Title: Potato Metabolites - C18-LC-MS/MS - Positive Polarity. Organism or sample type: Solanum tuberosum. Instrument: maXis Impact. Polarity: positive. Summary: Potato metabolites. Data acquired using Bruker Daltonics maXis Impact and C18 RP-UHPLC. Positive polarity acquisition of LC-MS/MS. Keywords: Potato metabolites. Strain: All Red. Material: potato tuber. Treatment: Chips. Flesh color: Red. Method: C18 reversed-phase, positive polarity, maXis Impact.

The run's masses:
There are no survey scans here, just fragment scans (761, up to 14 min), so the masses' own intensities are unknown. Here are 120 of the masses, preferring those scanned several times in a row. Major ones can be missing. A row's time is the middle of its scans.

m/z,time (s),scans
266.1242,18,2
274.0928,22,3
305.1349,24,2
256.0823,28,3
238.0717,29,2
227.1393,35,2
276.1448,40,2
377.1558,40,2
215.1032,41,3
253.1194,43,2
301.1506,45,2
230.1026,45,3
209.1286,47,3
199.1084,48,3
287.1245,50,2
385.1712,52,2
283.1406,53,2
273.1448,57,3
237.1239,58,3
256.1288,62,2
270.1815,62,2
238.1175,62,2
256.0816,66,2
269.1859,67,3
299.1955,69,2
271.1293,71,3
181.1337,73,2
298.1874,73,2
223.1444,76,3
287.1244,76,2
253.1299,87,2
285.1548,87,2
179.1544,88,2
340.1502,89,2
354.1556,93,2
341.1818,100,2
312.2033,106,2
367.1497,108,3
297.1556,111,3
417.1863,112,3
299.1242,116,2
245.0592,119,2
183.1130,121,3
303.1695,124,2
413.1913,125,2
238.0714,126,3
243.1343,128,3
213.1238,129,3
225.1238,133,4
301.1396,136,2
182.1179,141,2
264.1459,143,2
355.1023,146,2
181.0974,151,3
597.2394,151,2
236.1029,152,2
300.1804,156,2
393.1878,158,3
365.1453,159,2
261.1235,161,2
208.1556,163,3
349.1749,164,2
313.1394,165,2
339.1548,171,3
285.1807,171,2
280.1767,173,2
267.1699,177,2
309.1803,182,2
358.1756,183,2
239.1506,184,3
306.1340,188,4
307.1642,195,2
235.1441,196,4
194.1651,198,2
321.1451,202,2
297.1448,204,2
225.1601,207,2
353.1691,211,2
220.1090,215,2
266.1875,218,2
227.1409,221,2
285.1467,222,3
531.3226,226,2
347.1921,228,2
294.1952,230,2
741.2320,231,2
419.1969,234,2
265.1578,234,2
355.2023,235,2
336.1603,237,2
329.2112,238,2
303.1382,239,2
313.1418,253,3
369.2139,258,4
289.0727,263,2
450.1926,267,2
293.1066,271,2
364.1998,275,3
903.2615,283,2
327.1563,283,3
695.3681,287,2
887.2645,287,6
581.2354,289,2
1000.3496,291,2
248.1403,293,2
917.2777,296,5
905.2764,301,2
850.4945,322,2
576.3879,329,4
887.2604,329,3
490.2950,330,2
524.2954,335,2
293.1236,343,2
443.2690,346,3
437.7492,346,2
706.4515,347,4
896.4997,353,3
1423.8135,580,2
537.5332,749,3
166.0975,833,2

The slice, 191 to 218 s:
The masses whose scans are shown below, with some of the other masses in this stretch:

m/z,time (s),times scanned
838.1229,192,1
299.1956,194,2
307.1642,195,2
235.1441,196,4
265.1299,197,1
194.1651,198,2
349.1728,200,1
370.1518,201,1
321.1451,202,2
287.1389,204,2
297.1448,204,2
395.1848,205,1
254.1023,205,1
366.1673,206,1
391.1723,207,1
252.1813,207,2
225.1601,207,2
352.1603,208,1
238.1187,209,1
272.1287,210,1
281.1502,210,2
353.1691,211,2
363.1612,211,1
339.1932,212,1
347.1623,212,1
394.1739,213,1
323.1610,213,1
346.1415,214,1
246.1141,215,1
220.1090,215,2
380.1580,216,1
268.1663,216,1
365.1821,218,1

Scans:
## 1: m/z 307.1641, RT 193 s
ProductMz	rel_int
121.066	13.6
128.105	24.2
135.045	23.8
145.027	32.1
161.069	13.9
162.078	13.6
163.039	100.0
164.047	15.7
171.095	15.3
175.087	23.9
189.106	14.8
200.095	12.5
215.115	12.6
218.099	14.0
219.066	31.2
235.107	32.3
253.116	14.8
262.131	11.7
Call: Best ion formula, uncertain: C16H23N2O4+. This scan alone may not settle the call.
Assigned peaks:
262.131 C14H18N2O3+•
235.107 C12H15N2O3+
219.066 C12H11O4+
200.095 C12H12N2O+•
175.087 C10H11N2O+
164.047 C9H8O3+•
163.039 C9H7O3+
162.078 C9H10N2O+•
145.027 C9H5O2+
135.045 C8H7O2+

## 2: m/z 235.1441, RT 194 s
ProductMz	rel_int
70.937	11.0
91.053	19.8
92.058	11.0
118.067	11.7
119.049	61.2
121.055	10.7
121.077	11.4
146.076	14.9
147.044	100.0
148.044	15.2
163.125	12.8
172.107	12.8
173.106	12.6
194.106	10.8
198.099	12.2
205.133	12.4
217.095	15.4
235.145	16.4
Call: Tentatively Coumaroyl putrescin, NCCCCNC(=O)C=Cc1ccc(O)cc1 or a related isomer (C13H18N2O2, [M+H]+).
Assigned peaks:
235.145 C13H19N2O2+ precursor
205.133 C12H17N2O+
194.106 C10H14N2O2+•
173.106 C11H13N2+
147.044 C9H7O2+
121.077 C7H9N2+
119.049 C8H7O+
91.053 C7H7+
Possible structures for C13H18N2O2 [M+H]+ (probability):
0.31 Coumaroyl putrescin, NCCCCNC(=O)C=Cc1ccc(O)cc1
0.09 CN(C)CCNC(=O)C=Cc1ccc(O)cc1
0.03 CNCCCNC(=O)C=Cc1ccc(O)cc1 (in silico)
0.57 something else

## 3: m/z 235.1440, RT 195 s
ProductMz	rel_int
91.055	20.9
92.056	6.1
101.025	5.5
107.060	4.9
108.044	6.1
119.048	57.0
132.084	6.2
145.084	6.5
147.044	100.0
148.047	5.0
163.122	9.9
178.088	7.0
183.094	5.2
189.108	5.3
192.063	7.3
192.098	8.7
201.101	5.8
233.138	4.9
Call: Tentatively Coumaroyl putrescin, NCCCCNC(=O)C=Cc1ccc(O)cc1 or a related isomer (C13H18N2O2, [M+H]+).
Assigned peaks:
201.101 C12H13N2O+
163.122 C10H15N2+
147.044 C9H7O2+
119.048 C8H7O+
108.044 C6H6NO+
107.060 C6H7N2+
91.055 C7H7+
Possible structures for C13H18N2O2 [M+H]+ (probability):
0.43 Coumaroyl putrescin, NCCCCNC(=O)C=Cc1ccc(O)cc1
0.57 something else

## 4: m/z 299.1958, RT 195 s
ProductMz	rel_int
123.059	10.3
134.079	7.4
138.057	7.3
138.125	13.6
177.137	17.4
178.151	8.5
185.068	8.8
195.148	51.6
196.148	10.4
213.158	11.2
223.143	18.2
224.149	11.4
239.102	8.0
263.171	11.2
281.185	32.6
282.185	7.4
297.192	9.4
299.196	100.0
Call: Losses from the precursor: H2O to 281.185. Ranked ion formulas (unconfirmed): C15H27N2O4+ 0.72. The first would be C15H26N2O4 as [M+H]+. Under C15H27N2O4+: assigned product ions: 281.185 C15H25N2O3+, 223.143 C12H19N2O2+, 213.158 C11H21N2O2+, 195.148 C11H19N2O+, 177.137 C11H17N2+.

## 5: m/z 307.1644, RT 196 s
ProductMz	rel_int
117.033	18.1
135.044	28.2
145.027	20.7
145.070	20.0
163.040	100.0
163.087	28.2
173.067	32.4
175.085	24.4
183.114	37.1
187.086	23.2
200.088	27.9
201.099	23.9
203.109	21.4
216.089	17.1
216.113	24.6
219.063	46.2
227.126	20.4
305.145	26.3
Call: Best ion formula, uncertain: C16H23N2O4+. This scan alone may not settle the call.
Assigned peaks:
227.126 C12H19O4+
216.113 C14H16O2+•
216.089 C12H12N2O2+•
187.086 C11H11N2O+
183.114 C9H15N2O2+
163.087 C9H11N2O+
163.040 C9H7O3+
145.027 C9H5O2+
135.044 C8H7O2+
117.033 C8H5O+

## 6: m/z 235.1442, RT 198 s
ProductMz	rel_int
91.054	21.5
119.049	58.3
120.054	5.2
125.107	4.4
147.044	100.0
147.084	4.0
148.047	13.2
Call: Tentatively Coumaroyl putrescin, NCCCCNC(=O)C=Cc1ccc(O)cc1 (C13H18N2O2, [M+H]+).
Assigned peaks:
147.044 C9H7O2+
125.107 C7H13N2+
119.049 C8H7O+
91.054 C7H7+
Possible structures for C13H18N2O2 [M+H]+ (probability):
0.56 Coumaroyl putrescin, NCCCCNC(=O)C=Cc1ccc(O)cc1
0.44 something else

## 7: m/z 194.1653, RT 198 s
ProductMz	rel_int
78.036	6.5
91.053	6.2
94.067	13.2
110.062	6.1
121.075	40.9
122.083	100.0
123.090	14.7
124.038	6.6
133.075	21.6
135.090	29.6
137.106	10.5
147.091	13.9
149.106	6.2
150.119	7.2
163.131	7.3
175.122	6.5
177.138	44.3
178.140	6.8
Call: Ion C11H20N3+, likely [M+H]+ of C11H19N3; structure open.
Assigned peaks:
177.138 C11H17N2+
149.106 C9H13N2+
137.106 C8H13N2+
122.083 C7H10N2+•
121.075 C7H9N2+
91.053 C7H7+

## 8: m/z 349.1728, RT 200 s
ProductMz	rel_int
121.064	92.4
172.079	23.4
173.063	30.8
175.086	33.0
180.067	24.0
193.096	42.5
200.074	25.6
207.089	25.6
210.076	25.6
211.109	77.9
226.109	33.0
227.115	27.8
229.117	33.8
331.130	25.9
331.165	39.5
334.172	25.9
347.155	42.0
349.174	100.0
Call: Ranked ion formulas (unconfirmed): C13H25N4O7+ 0.10.

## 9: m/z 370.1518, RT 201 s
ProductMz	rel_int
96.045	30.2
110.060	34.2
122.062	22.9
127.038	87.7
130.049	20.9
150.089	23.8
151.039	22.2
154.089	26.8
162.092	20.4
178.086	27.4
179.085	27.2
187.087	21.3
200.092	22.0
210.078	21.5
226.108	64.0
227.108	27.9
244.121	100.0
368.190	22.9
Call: Small ions: 130.049 C5H8NO3+, 96.045 C5H6NO+.

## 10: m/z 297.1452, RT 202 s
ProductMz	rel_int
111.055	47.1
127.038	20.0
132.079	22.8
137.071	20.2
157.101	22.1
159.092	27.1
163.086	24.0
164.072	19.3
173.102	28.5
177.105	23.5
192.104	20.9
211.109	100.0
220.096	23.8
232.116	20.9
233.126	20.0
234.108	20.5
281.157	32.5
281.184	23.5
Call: Small ions: 157.101 C12H13+, 111.055 C5H7N2O+.

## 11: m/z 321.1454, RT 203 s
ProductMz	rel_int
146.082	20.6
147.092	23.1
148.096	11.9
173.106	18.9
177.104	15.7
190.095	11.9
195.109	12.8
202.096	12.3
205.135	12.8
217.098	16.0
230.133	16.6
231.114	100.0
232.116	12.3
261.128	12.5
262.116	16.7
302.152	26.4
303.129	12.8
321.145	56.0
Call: Best ion formula, uncertain: C16H21N2O5+. This scan alone may not settle the call.

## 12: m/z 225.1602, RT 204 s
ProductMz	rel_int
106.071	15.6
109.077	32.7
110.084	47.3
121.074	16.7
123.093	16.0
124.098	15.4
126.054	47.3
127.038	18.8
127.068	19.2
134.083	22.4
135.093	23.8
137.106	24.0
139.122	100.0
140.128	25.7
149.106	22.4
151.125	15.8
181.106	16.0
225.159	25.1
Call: Best ion formula, uncertain: C12H21N2O2+. The call may need more than this one scan. Some main peaks are unassigned, so the spectrum may be mixed.

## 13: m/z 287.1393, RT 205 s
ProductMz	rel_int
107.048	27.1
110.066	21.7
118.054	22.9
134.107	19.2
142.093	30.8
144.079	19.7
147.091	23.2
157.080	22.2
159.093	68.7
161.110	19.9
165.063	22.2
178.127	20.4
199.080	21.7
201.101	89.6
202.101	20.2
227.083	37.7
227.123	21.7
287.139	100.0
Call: Ion C16H19N2O3+, likely [M+H]+ of C16H18N2O3; structure open. Some main peaks are unassigned, so the spectrum may be mixed.

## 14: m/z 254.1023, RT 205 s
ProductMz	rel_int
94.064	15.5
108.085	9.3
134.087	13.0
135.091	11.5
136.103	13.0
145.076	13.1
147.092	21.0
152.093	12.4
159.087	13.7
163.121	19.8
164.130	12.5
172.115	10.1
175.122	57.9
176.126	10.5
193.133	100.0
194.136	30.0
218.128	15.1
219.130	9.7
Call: Small ions: 145.076 C9H9N2+, 135.091 C8H11N2+.

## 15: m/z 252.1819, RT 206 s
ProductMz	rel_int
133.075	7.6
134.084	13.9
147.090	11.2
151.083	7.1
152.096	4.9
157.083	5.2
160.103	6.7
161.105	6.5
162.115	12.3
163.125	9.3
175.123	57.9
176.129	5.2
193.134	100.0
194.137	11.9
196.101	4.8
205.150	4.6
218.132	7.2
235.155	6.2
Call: Ion C12H22N5O+, likely [M+H]+ of C12H21N5O; structure open.
Assigned peaks:
235.155 C12H19N4O+
193.134 C11H17N2O+
175.123 C11H15N2+
162.115 C10H14N2+•
134.084 C8H10N2+•
133.075 C8H9N2+

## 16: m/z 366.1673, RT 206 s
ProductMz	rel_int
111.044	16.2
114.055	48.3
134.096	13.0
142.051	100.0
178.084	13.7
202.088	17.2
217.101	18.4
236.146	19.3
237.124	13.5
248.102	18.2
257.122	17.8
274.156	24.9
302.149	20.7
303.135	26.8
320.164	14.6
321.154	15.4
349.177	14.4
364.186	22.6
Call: Losses from the precursor: CH2O2 to 320.164, C5H7NO3 to 237.124. Small ions: 134.096 C9H12N+, 114.055 C5H8NO2+.

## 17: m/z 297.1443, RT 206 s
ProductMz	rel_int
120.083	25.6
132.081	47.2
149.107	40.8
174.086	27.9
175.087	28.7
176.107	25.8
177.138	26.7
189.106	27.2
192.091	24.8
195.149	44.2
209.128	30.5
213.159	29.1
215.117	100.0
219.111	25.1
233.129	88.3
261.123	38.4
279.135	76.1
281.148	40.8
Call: Best ion formula, uncertain: C14H21N2O5+.
Assigned peaks:
279.135 C14H19N2O4+
261.123 C14H17N2O3+
233.129 C13H17N2O2+
219.111 C12H15N2O2+
215.117 C13H15N2O+
213.159 C11H21N2O2+
209.128 C11H17N2O2+
195.149 C11H19N2O+
177.138 C11H17N2+
176.107 C11H14NO+
175.087 C10H11N2O+
149.107 C9H13N2+
132.081 C9H10N+

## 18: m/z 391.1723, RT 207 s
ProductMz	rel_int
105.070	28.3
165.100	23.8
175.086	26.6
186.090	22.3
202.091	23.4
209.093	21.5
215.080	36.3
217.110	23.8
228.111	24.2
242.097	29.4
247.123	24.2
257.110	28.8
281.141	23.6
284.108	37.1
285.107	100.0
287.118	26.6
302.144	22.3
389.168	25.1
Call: Small ions: 105.070 C8H9+.

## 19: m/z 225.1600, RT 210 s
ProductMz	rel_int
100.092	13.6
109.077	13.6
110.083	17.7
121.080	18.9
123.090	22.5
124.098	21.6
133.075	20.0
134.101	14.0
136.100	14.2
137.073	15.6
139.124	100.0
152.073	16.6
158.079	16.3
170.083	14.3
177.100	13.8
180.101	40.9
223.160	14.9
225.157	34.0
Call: Best ion formula, uncertain: C12H21N2O2+. The call may need more than this one scan. Some main peaks are unassigned, so the spectrum may be mixed.

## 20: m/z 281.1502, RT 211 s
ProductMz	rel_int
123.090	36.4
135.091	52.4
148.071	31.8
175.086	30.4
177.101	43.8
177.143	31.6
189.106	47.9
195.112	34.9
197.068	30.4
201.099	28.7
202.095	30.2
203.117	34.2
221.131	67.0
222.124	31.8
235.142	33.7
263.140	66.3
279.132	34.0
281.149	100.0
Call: Best ion formula, uncertain: C14H21N2O4+.
Assigned peaks:
281.149 C14H21N2O4+ precursor
263.140 C14H19N2O3+
235.142 C13H19N2O2+
222.124 C13H18O3+•
203.117 C12H15N2O+
197.068 C9H11NO4+•
195.112 C10H15N2O2+
177.101 C10H13N2O+
175.086 C10H11N2O+
135.091 C8H11N2+

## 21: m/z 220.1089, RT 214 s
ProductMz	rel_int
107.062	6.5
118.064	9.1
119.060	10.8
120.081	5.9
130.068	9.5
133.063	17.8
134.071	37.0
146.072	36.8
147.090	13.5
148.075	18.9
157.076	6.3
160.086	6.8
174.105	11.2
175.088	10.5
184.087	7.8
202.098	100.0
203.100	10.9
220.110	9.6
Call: Ion C11H14N3O2+, likely [M+H]+ of C11H13N3O2; structure open.
Assigned peaks:
220.110 C11H14N3O2+ precursor
202.098 C11H12N3O+
184.087 C11H10N3+
175.088 C10H11N2O+
160.086 C9H10N3+
157.076 C10H9N2+
148.075 C9H10NO+
146.072 C8H8N3+
134.071 C7H8N3+
133.063 C7H7N3+•
120.081 C8H10N+
119.060 C7H7N2+
118.064 C8H8N+

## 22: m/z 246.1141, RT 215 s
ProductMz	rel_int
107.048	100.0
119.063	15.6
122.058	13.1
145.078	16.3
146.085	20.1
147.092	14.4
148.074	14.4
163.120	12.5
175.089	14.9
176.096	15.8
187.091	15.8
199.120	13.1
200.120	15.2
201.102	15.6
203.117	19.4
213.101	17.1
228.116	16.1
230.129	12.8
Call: No confident match or formula.

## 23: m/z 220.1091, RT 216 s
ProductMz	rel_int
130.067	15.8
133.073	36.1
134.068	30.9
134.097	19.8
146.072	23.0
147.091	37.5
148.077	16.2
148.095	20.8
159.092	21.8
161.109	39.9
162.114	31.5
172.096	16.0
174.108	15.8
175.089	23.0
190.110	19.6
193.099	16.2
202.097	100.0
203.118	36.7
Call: Ion formula C11H14N3O2+; adduct and structure open. This scan alone may not settle the call.

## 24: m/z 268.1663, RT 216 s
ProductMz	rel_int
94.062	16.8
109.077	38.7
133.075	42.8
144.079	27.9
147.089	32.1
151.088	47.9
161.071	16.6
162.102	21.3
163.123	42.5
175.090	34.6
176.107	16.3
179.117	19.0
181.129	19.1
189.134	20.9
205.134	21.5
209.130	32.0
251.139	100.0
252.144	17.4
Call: Losses from the precursor: NH3 to 251.139. Ranked ion formulas (unconfirmed): C13H22N3O3+ 0.71. The first would be C13H21N3O3 as [M+H]+. Under C13H22N3O3+: assigned ions: 251.139 C13H19N2O3+, 205.134 C12H17N2O+, 179.117 C10H15N2O+, 176.107 C11H14NO+, 163.123 C10H15N2+, 162.102 C9H12N3+, 151.088 C8H11N2O+, 133.075 C8H9N2+, 109.077 C6H9N2+.

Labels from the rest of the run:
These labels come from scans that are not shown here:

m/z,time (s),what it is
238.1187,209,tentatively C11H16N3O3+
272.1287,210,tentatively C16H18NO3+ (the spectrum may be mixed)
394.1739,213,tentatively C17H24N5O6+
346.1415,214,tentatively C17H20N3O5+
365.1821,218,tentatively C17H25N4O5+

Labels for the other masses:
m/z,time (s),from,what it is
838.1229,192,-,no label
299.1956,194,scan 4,no label
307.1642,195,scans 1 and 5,tentatively C16H23N2O4+
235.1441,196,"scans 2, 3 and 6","tentatively Coumaroyl putrescin or an isomer, C13H18N2O2 [M+H]+"
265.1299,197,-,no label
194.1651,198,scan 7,probably C11H19N3 [M+H]+
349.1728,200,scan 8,no label
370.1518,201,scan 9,no label
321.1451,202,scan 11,tentatively C16H21N2O5+
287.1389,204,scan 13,probably C16H18N2O3 [M+H]+ (the spectrum may be mixed)
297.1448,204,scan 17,tentatively C14H21N2O5+
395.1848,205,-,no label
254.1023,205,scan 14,no label
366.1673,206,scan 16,no label
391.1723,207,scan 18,no label
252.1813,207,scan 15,probably C12H21N5O [M+H]+
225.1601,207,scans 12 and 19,tentatively C12H21N2O2+ (the spectrum may be mixed)
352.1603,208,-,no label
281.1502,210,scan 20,tentatively C14H21N2O4+
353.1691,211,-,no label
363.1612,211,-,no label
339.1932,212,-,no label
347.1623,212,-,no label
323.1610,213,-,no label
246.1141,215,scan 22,no label
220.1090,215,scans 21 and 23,probably C11H13N3O2 [M+H]+
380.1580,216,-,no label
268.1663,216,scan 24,no label